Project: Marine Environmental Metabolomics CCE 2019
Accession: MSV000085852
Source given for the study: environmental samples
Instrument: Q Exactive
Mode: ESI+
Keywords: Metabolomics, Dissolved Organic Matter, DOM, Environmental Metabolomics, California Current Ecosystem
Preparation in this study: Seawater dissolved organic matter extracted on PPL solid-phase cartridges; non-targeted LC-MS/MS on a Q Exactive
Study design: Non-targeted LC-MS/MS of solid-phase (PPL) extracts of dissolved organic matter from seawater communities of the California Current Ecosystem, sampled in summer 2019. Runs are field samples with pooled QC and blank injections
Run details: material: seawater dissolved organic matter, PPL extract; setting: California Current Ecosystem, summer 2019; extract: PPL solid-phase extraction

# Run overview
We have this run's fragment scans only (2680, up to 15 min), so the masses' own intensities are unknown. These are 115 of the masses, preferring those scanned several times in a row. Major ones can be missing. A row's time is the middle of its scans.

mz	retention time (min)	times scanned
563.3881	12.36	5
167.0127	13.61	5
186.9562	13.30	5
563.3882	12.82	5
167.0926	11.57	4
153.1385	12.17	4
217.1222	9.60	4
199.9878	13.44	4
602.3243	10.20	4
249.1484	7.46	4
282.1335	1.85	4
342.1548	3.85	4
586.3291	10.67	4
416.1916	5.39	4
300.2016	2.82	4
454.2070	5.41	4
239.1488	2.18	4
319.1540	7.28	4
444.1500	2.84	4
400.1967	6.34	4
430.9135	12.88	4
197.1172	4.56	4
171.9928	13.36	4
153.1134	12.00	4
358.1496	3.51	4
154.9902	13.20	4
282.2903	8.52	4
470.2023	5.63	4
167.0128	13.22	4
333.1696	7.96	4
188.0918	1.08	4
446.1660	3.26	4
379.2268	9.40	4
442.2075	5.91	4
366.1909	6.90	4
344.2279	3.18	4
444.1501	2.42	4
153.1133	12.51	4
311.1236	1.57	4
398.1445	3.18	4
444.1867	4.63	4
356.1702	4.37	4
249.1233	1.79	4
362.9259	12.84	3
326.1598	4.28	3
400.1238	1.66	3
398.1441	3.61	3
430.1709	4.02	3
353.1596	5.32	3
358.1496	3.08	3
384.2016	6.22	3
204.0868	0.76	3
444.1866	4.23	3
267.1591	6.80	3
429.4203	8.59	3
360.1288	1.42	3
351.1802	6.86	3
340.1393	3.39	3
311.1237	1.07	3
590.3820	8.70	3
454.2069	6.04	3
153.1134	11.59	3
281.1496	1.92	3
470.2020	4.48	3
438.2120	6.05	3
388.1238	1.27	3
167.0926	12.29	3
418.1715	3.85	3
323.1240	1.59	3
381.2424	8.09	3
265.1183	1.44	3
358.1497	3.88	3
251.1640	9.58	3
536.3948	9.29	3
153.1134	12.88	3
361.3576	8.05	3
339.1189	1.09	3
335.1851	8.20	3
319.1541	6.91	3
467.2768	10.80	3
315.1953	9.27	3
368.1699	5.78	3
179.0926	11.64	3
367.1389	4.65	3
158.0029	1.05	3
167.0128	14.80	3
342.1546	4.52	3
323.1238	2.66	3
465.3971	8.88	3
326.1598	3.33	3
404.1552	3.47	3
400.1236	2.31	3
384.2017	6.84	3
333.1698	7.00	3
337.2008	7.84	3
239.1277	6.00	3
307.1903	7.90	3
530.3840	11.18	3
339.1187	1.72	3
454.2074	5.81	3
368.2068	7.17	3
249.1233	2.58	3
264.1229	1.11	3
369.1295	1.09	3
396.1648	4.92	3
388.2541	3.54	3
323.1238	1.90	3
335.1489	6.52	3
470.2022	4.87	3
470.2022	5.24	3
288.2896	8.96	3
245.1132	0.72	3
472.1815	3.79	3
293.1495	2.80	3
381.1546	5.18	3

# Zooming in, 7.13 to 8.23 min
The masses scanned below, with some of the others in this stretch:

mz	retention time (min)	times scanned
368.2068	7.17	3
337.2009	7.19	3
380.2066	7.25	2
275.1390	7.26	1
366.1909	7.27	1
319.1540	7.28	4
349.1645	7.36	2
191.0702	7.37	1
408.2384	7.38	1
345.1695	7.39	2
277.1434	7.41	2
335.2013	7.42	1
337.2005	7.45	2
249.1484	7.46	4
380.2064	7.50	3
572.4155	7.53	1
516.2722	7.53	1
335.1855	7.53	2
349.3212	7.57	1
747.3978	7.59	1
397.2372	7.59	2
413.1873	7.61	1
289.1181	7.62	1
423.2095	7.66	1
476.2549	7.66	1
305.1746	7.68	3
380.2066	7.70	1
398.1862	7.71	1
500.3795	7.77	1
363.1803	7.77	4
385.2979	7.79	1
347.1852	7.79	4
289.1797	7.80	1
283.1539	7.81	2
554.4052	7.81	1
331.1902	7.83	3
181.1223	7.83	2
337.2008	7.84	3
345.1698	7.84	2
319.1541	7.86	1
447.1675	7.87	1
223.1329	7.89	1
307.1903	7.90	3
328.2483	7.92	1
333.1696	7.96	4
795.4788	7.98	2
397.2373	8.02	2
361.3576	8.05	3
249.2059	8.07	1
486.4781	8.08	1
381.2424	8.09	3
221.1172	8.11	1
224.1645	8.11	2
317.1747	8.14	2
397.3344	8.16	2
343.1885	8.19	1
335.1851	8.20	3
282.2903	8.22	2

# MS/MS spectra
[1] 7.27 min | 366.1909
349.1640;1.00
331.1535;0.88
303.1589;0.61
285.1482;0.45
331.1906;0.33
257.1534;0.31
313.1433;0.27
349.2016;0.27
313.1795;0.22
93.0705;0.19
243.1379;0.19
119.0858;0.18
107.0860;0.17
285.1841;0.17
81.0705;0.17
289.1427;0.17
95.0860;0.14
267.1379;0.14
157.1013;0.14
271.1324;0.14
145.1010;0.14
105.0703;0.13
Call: C19H28NO6+; most likely C19H24O6 as [M+NH4]+. No structure assigned.

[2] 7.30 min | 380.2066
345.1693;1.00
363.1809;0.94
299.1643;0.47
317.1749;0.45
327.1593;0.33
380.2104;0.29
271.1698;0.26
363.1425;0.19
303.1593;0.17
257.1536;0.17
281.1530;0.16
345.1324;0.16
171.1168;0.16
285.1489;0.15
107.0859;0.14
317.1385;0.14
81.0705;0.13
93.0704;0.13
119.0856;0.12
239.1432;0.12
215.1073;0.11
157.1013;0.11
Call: C20H30NO6+; most likely C20H26O6 as [M+NH4]+. No structure assigned. (p = 0.98).
Annotated peaks: 380.2104 C20H30NO6+ precursor | 363.1809 C20H27O6+ (loss of NH3) | 327.1593 C20H23O4+ (loss of 2 H2O + NH3) | 317.1749 C19H25O4+ (loss of CH5NO2) | 317.1385 C18H21O5+ | 303.1593 C18H23O4+ (loss of C2H7NO2) | 299.1643 C19H23O3+ | 285.1489 C18H21O3+ | 271.1698 C18H23O2+ | 257.1536 C17H21O2+ | 239.1432 C17H19O+ | 215.1073 C14H15O2+ | 171.1168 C13H15+ | 157.1013 C12H13+ | 119.0856 C9H11+ | 107.0859 C8H11+ | 93.0704 C7H9+ | 81.0705 C6H9+

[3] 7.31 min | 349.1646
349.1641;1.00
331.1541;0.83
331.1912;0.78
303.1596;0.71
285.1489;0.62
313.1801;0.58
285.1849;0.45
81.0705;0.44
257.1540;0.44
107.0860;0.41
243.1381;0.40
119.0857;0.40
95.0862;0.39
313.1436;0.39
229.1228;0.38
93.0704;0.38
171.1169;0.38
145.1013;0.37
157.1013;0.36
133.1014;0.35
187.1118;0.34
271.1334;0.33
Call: C19H25O6+; most likely C19H24O6 as [M+H]+. No structure assigned. (p = 0.87).
Annotated peaks: 349.1641 C19H25O6+ precursor | 331.1541 C19H23O5+ (loss of H2O) | 313.1436 C19H21O4+ (loss of 2 H2O) | 303.1596 C18H23O4+ (loss of CH2O2) | 285.1489 C18H21O3+ (loss of CH2O2 + H2O) | 271.1334 C17H19O3+ (loss of C2H6O3) | 257.1540 C17H21O2+ (loss of C2H4O4) | 243.1381 C16H19O2+ | 229.1228 C15H17O2+ | 187.1118 C13H15O+ | 171.1169 C13H15+ | 157.1013 C12H13+ | 119.0857 C9H11+ | 107.0860 C8H11+ | 95.0862 C7H11+ | 93.0704 C7H9+ | 81.0705 C6H9+

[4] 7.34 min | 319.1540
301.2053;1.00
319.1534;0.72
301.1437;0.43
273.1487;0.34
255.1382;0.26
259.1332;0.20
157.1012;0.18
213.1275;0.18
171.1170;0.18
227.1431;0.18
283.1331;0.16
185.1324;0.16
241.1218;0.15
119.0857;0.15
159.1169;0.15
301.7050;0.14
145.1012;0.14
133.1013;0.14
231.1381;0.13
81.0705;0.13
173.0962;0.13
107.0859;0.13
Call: The ion is C18H23O5+. (p = 1.00).
Annotated peaks: 319.1534 C18H23O5+ precursor | 301.1437 C18H21O4+ (loss of H2O) | 283.1331 C18H19O3+ (loss of 2 H2O) | 273.1487 C17H21O3+ (loss of CH2O2) | 259.1332 C16H19O3+ (loss of C2H4O2) | 255.1382 C17H19O2+ (loss of CH2O2 + H2O) | 231.1381 C15H19O2+ (loss of C3H4O3) | 227.1431 C16H19O+ (loss of C2H4O4) | 213.1275 C15H17O+ | 185.1324 C14H17+ | 173.0962 C12H13O+ | 171.1170 C13H15+ | 159.1169 C12H15+ | 157.1012 C12H13+ | 119.0857 C9H11+ | 107.0859 C8H11+ | 81.0705 C6H9+

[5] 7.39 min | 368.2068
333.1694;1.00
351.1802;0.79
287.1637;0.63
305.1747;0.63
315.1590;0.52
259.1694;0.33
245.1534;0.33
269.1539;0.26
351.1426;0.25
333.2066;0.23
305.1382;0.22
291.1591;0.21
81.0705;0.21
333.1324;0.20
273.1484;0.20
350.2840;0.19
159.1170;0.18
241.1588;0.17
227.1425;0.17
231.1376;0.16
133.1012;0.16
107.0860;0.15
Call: C19H30NO6+; most likely C19H26O6 as [M+NH4]+. No structure assigned. (p = 0.97).
Annotated peaks: 351.1802 C19H27O6+ (loss of NH3) | 315.1590 C19H23O4+ (loss of 2 H2O + NH3) | 305.1747 C18H25O4+ (loss of CH5NO2) | 305.1382 C17H21O5+ | 291.1591 C17H23O4+ (loss of C2H7NO2) | 273.1484 C17H21O3+ | 269.1539 C18H21O2+ | 259.1694 C17H23O2+ | 245.1534 C16H21O2+ | 241.1588 C17H21O+ | 231.1376 C15H19O2+ | 159.1170 C12H15+ | 107.0860 C8H11+ | 81.0705 C6H9+

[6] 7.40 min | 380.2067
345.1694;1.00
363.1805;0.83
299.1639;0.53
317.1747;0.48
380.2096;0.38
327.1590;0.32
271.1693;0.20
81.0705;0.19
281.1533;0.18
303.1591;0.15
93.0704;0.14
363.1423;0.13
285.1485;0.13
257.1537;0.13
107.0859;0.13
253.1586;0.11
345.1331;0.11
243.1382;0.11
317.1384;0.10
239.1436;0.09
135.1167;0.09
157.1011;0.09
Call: C20H30NO6+; most likely C20H26O6 as [M+NH4]+. No structure assigned. (p = 0.97).
Annotated peaks: 380.2096 C20H30NO6+ precursor | 363.1805 C20H27O6+ (loss of NH3) | 327.1590 C20H23O4+ (loss of 2 H2O + NH3) | 317.1747 C19H25O4+ (loss of CH5NO2) | 317.1384 C18H21O5+ | 303.1591 C18H23O4+ (loss of C2H7NO2) | 285.1485 C18H21O3+ | 271.1693 C18H23O2+ | 257.1537 C17H21O2+ | 253.1586 C18H21O+ | 243.1382 C16H19O2+ | 239.1436 C17H19O+ | 157.1011 C12H13+ | 135.1167 C10H15+ | 107.0859 C8H11+ | 93.0704 C7H9+ | 81.0705 C6H9+

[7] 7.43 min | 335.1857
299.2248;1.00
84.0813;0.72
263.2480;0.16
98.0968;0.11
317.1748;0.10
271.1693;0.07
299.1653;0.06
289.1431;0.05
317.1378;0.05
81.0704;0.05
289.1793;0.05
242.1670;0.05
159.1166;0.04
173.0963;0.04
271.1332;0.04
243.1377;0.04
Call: By mass alone: 98.0968 C6H12N+, 84.0813 C5H10N+. Commonly read as 84.0813 (lysine or pipecolate immonium), though other structures fit. No confident formula. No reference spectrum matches.

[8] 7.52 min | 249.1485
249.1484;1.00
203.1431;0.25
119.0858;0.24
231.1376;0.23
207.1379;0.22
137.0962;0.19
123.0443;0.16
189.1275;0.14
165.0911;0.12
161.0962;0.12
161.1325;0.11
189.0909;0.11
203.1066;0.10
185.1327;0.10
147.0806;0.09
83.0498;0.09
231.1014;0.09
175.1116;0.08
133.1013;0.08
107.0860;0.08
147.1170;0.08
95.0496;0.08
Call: C15H21O3+; most likely C15H20O3 as [M+H]+. No structure assigned. (p = 0.79).
Annotated peaks: 249.1484 C15H21O3+ precursor | 207.1379 C13H19O2+ (loss of C2H2O) | 203.1431 C14H19O+ (loss of CH2O2) | 203.1066 C13H15O2+ (loss of C2H6O) | 189.1275 C13H17O+ (loss of C2H4O2) | 189.0909 C12H13O2+ (loss of C3H8O) | 185.1327 C14H17+ (loss of CH2O2 + H2O) | 175.1116 C12H15O+ (loss of C3H6O2) | 165.0911 C10H13O2+ (loss of C5H8O) | 161.1325 C12H17+ (loss of C3H4O3) | 161.0962 C11H13O+ (loss of C4H8O2) | 147.1170 C11H15+ | 147.0806 C10H11O+ | 137.0962 C9H13O+ | 123.0443 C7H7O2+ | 119.0858 C9H11+ | 107.0860 C8H11+ | 95.0496 C6H7O+ | 83.0498 C5H7O+

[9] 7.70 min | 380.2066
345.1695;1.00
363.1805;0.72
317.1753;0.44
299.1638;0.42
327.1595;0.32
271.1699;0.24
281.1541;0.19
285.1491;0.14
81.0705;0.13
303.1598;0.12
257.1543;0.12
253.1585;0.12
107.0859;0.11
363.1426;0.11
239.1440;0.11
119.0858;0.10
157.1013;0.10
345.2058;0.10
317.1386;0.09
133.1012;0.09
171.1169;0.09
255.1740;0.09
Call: C20H30NO6+; most likely C20H26O6 as [M+NH4]+. No structure assigned. (p = 0.98).
Annotated peaks: 363.1805 C20H27O6+ (loss of NH3) | 327.1595 C20H23O4+ (loss of 2 H2O + NH3) | 317.1753 C19H25O4+ (loss of CH5NO2) | 317.1386 C18H21O5+ | 303.1598 C18H23O4+ (loss of C2H7NO2) | 285.1491 C18H21O3+ | 281.1541 C19H21O2+ | 271.1699 C18H23O2+ | 257.1543 C17H21O2+ | 253.1585 C18H21O+ | 239.1440 C17H19O+ | 171.1169 C13H15+ | 157.1013 C12H13+ | 119.0858 C9H11+ | 107.0859 C8H11+ | 81.0705 C6H9+

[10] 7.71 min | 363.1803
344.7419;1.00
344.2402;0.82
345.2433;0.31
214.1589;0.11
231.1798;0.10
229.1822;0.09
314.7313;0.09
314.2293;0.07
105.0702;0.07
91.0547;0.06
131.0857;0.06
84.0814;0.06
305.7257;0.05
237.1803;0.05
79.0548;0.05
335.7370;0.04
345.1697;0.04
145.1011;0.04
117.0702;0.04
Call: C20H27O6+; most likely C20H26O6 as [M+H]+. No structure assigned. Some main peaks are unassigned, so the spectrum may be mixed.

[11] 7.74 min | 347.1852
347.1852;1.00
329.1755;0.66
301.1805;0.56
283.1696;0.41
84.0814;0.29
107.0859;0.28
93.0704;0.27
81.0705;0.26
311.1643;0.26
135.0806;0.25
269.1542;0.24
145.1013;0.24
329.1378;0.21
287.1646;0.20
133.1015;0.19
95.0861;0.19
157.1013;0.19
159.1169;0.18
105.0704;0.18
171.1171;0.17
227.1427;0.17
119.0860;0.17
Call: Mass differences fit H2O to 329.1755, 2 H2O to 311.1643, CH2O2 to 301.1805, CH2O2 + H2O to 283.1696. By mass alone: 171.1171 C13H15+, 159.1169 C12H15+, 157.1013 C12H13+, 135.0806 C9H11O+, 119.0860 C9H11+, 107.0859 C8H11+, 105.0704 C8H9+, 95.0861 C7H11+, 93.0704 C7H9+, 84.0814 C5H10N+, 81.0705 C6H9+. Commonly read as 84.0814 (lysine or pipecolate immonium), though other structures fit. No confident formula. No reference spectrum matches.

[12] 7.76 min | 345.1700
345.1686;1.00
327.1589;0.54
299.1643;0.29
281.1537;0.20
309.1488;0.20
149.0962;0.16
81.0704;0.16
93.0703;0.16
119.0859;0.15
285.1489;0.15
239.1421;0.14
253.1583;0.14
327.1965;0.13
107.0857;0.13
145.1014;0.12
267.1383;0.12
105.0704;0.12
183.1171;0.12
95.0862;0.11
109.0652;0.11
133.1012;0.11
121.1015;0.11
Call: The ion is C20H25O5+. (p = 1.00).
Annotated peaks: 345.1686 C20H25O5+ precursor | 309.1488 C20H21O3+ (loss of 2 H2O) | 299.1643 C19H23O3+ (loss of CH2O2) | 285.1489 C18H21O3+ (loss of C2H4O2) | 281.1537 C19H21O2+ (loss of CH2O2 + H2O) | 267.1383 C18H19O2+ (loss of C2H6O3) | 183.1171 C14H15+ | 149.0962 C10H13O+ | 119.0859 C9H11+ | 109.0652 C7H9O+ | 107.0857 C8H11+ | 105.0704 C8H9+ | 95.0862 C7H11+ | 93.0703 C7H9+ | 81.0704 C6H9+

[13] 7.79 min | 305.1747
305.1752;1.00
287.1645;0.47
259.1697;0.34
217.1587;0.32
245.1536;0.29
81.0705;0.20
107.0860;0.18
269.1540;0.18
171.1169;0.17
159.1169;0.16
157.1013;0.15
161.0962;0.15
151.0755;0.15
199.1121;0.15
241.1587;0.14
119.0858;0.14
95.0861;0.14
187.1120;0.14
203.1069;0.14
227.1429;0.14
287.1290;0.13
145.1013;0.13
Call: Mass differences fit H2O to 287.1645, 2 H2O to 269.1540, CH2O2 to 259.1697, C2H4O2 to 245.1536. By mass alone: 171.1169 C13H15+, 161.0962 C11H13O+, 159.1169 C12H15+, 157.1013 C12H13+, 119.0858 C9H11+, 107.0860 C8H11+, 95.0861 C7H11+, 81.0705 C6H9+. No confident formula. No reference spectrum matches.

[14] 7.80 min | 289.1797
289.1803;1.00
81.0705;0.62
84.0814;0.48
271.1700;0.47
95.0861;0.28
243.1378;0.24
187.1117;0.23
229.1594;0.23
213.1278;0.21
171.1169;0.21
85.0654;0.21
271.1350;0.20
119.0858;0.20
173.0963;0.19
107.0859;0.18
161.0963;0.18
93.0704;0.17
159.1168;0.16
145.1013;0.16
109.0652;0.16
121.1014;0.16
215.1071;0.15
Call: Mass differences fit H2O to 271.1700, C2H6O to 243.1378, C2H4O2 to 229.1594. By mass alone: 171.1169 C13H15+, 159.1168 C12H15+, 119.0858 C9H11+, 109.0652 C7H9O+, 107.0859 C8H11+, 95.0861 C7H11+, 93.0704 C7H9+, 85.0654 C5H9O+, 84.0814 C5H10N+, 81.0705 C6H9+. Commonly read as 84.0814 (lysine or pipecolate immonium), though other structures fit. No confident formula. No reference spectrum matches.

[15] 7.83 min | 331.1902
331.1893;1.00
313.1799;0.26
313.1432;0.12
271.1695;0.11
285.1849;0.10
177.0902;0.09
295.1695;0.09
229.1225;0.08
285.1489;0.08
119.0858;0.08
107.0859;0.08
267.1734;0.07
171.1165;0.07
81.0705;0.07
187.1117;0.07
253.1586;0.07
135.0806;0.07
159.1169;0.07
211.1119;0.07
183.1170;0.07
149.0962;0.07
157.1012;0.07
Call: Mass differences fit H2O to 313.1799, 2 H2O to 295.1695, CH2O2 to 285.1849, C2H4O2 to 271.1695. By mass alone: 159.1169 C12H15+, 157.1012 C12H13+, 149.0962 C10H13O+, 135.0806 C9H11O+, 119.0858 C9H11+, 107.0859 C8H11+, 81.0705 C6H9+. No confident formula. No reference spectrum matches.

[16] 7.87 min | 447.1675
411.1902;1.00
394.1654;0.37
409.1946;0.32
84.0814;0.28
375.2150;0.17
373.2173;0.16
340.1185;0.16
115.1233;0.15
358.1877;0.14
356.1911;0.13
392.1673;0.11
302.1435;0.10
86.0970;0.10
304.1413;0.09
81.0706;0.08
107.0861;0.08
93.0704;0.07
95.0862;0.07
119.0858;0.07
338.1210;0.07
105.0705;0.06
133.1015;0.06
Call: By mass alone: 119.0858 C9H11+, 115.1233 C6H15N2+, 107.0861 C8H11+, 105.0705 C8H9+, 95.0862 C7H11+, 93.0704 C7H9+, 86.0970 C5H12N+, 84.0814 C5H10N+, 81.0706 C6H9+. Commonly read as 84.0814 (lysine or pipecolate immonium), though other structures fit. No confident formula. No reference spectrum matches.

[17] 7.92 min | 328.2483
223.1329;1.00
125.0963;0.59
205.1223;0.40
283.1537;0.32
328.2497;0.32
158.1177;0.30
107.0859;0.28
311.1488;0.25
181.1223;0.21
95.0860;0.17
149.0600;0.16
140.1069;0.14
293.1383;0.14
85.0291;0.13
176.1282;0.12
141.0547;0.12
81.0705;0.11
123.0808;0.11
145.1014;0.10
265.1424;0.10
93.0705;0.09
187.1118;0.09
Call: Tentative composition C18H34NO4+. (p = 0.61).
Annotated peaks: 328.2497 C18H34NO4+ precursor | 181.1223 C11H17O2+ | 176.1282 C8H18NO3+ | 158.1177 C8H16NO2+ | 149.0600 C9H9O2+ | 141.0547 C7H9O3+ | 140.1069 C8H14NO+ | 125.0963 C8H13O+ | 123.0808 C8H11O+ | 107.0859 C8H11+ | 95.0860 C7H11+ | 93.0705 C7H9+ | 85.0291 C4H5O2+ | 81.0705 C6H9+

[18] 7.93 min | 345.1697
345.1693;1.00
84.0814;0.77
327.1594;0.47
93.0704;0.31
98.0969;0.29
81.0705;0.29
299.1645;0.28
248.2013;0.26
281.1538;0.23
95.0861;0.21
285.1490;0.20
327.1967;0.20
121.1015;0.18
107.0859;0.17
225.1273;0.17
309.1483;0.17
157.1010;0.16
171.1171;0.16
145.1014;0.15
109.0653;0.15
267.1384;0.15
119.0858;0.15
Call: Mass differences fit H2O to 327.1594, CH2O2 to 299.1645, C2H4O2 to 285.1490, CH2O2 + H2O to 281.1538. By mass alone: 171.1171 C13H15+, 119.0858 C9H11+, 109.0653 C7H9O+, 107.0859 C8H11+, 98.0969 C6H12N+, 95.0861 C7H11+, 93.0704 C7H9+, 84.0814 C5H10N+, 81.0705 C6H9+. Commonly read as 84.0814 (lysine or pipecolate immonium), though other structures fit. No confident formula. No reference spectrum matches.

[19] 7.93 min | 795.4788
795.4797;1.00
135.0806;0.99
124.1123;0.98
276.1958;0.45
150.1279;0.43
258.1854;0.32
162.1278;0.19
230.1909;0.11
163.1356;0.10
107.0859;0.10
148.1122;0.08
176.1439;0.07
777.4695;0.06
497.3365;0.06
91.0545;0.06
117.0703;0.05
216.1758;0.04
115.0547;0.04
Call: By mass alone: 162.1278 C11H16N+, 150.1279 C10H16N+, 148.1122 C10H14N+, 135.0806 C9H11O+, 124.1123 C8H14N+, 107.0859 C8H11+, 91.0545 C7H7+. No confident formula. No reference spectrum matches.

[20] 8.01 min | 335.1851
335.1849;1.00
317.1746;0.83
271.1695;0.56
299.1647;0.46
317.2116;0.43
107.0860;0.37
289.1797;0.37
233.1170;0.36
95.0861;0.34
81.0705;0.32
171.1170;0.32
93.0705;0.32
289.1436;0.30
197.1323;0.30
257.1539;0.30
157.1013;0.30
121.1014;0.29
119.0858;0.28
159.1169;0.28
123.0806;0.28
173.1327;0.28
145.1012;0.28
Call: The ion is C19H27O5+. (p = 1.00).
Annotated peaks: 335.1849 C19H27O5+ precursor | 299.1647 C19H23O3+ (loss of 2 H2O) | 289.1436 C17H21O4+ (loss of C2H6O) | 271.1695 C18H23O2+ (loss of CH2O2 + H2O) | 257.1539 C17H21O2+ (loss of C2H6O3) | 233.1170 C14H17O3+ | 197.1323 C15H17+ | 173.1327 C13H17+ | 171.1170 C13H15+ | 159.1169 C12H15+ | 157.1013 C12H13+ | 123.0806 C8H11O+ | 119.0858 C9H11+ | 107.0860 C8H11+ | 95.0861 C7H11+ | 93.0705 C7H9+ | 81.0705 C6H9+

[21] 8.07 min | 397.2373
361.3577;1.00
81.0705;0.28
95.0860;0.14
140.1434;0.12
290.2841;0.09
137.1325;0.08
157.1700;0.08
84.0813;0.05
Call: Tentative composition C25H33O4+. A better scan would help confirm this. Some main peaks are unassigned, so the spectrum may be mixed.

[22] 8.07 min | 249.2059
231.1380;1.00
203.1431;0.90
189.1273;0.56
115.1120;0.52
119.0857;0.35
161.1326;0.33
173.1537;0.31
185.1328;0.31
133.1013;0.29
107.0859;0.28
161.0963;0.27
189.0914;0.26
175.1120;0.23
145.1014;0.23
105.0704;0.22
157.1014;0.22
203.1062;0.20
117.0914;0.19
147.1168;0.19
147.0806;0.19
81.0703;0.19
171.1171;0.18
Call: Tentative composition C13H29O4+. A better scan would help confirm this. Some main peaks are unassigned, so the spectrum may be mixed.

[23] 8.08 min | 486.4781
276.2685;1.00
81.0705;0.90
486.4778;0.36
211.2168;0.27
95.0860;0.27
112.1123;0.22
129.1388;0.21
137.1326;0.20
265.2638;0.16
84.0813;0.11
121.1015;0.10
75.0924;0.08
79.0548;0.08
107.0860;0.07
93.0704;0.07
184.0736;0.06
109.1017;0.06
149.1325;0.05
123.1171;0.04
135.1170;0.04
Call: C32H60N3+; most likely C32H59N3 as [M+H]+. No structure assigned. (p = 0.78).
Annotated peaks: 486.4778 C32H60N3+ precursor | 276.2685 C19H34N+ | 265.2638 C17H33N2+ | 211.2168 C13H27N2+ | 149.1325 C11H17+ | 137.1326 C10H17+ | 135.1170 C10H15+ | 129.1388 C7H17N2+ | 123.1171 C9H15+ | 112.1123 C7H14N+ | 109.1017 C8H13+ | 107.0860 C8H11+ | 95.0860 C7H11+ | 93.0704 C7H9+ | 84.0813 C5H10N+ | 81.0705 C6H9+ | 79.0548 C6H7+ | 75.0924 C3H11N2+
Ranked candidates for C32H59N3 [M+H]+: CC(C)=CCCC(C)=CCCC(C)=CCNCCCCNCCCNCC=C(C)CCC=C(C)C (in silico) 0.07 | CC(C)=CCCC(C)=CCCC(C)=CCNCCCCN(CC=C(C)CCC=C(C)C)CCCN (in silico) 0.03 | none of these 0.90

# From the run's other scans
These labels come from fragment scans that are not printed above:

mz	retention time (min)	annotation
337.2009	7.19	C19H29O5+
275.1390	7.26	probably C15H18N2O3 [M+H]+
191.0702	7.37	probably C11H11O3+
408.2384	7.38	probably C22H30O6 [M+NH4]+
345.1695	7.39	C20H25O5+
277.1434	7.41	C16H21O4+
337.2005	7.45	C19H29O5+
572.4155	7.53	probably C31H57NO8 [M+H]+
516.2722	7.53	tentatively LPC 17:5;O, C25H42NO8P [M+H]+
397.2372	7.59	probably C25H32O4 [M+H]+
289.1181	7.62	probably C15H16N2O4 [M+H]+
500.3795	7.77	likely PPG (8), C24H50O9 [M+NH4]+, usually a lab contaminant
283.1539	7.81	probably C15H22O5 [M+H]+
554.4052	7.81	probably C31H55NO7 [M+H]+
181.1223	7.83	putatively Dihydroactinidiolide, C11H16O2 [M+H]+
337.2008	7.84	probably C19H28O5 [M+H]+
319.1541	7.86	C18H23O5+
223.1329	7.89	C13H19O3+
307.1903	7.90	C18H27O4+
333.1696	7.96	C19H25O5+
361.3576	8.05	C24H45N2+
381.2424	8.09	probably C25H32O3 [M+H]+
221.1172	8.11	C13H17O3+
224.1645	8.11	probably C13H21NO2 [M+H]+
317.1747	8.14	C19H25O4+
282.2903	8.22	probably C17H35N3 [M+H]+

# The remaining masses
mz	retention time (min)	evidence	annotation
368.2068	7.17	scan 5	probably C19H26O6 [M+NH4]+
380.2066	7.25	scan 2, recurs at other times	probably C20H26O6 [M+NH4]+ (perhaps background, or a peak's tail)
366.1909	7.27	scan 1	probably C19H24O6 [M+NH4]+
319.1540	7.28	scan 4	C18H23O5+
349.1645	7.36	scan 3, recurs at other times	probably C19H24O6 [M+H]+ (perhaps background, or a peak's tail)
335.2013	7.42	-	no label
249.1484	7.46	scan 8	probably C15H20O3 [M+H]+
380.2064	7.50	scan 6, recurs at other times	probably C20H26O6 [M+NH4]+ (perhaps background, or a peak's tail)
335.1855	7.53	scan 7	no label
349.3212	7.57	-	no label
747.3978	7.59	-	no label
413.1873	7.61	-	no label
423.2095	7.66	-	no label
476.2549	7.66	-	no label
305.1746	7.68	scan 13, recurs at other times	no label (perhaps background, or a peak's tail)
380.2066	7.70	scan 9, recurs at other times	probably C20H26O6 [M+NH4]+ (perhaps background, or a peak's tail)
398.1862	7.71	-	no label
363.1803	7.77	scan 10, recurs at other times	probably C20H26O6 [M+H]+ (the spectrum may be mixed) (perhaps background, or a peak's tail)
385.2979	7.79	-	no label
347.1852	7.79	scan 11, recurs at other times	no label (perhaps background, or a peak's tail)
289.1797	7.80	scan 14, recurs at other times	no label (perhaps background, or a peak's tail)
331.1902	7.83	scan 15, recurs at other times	no label (perhaps background, or a peak's tail)
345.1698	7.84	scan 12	C20H25O5+
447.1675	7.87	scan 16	no label
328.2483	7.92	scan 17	tentatively C18H34NO4+
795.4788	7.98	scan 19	no label
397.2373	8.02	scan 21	tentatively C25H33O4+ (the spectrum may be mixed)
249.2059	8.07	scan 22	tentatively C13H29O4+ (the spectrum may be mixed)
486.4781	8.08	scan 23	probably C32H59N3 [M+H]+
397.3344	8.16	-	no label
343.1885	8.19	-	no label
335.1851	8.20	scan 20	C19H27O5+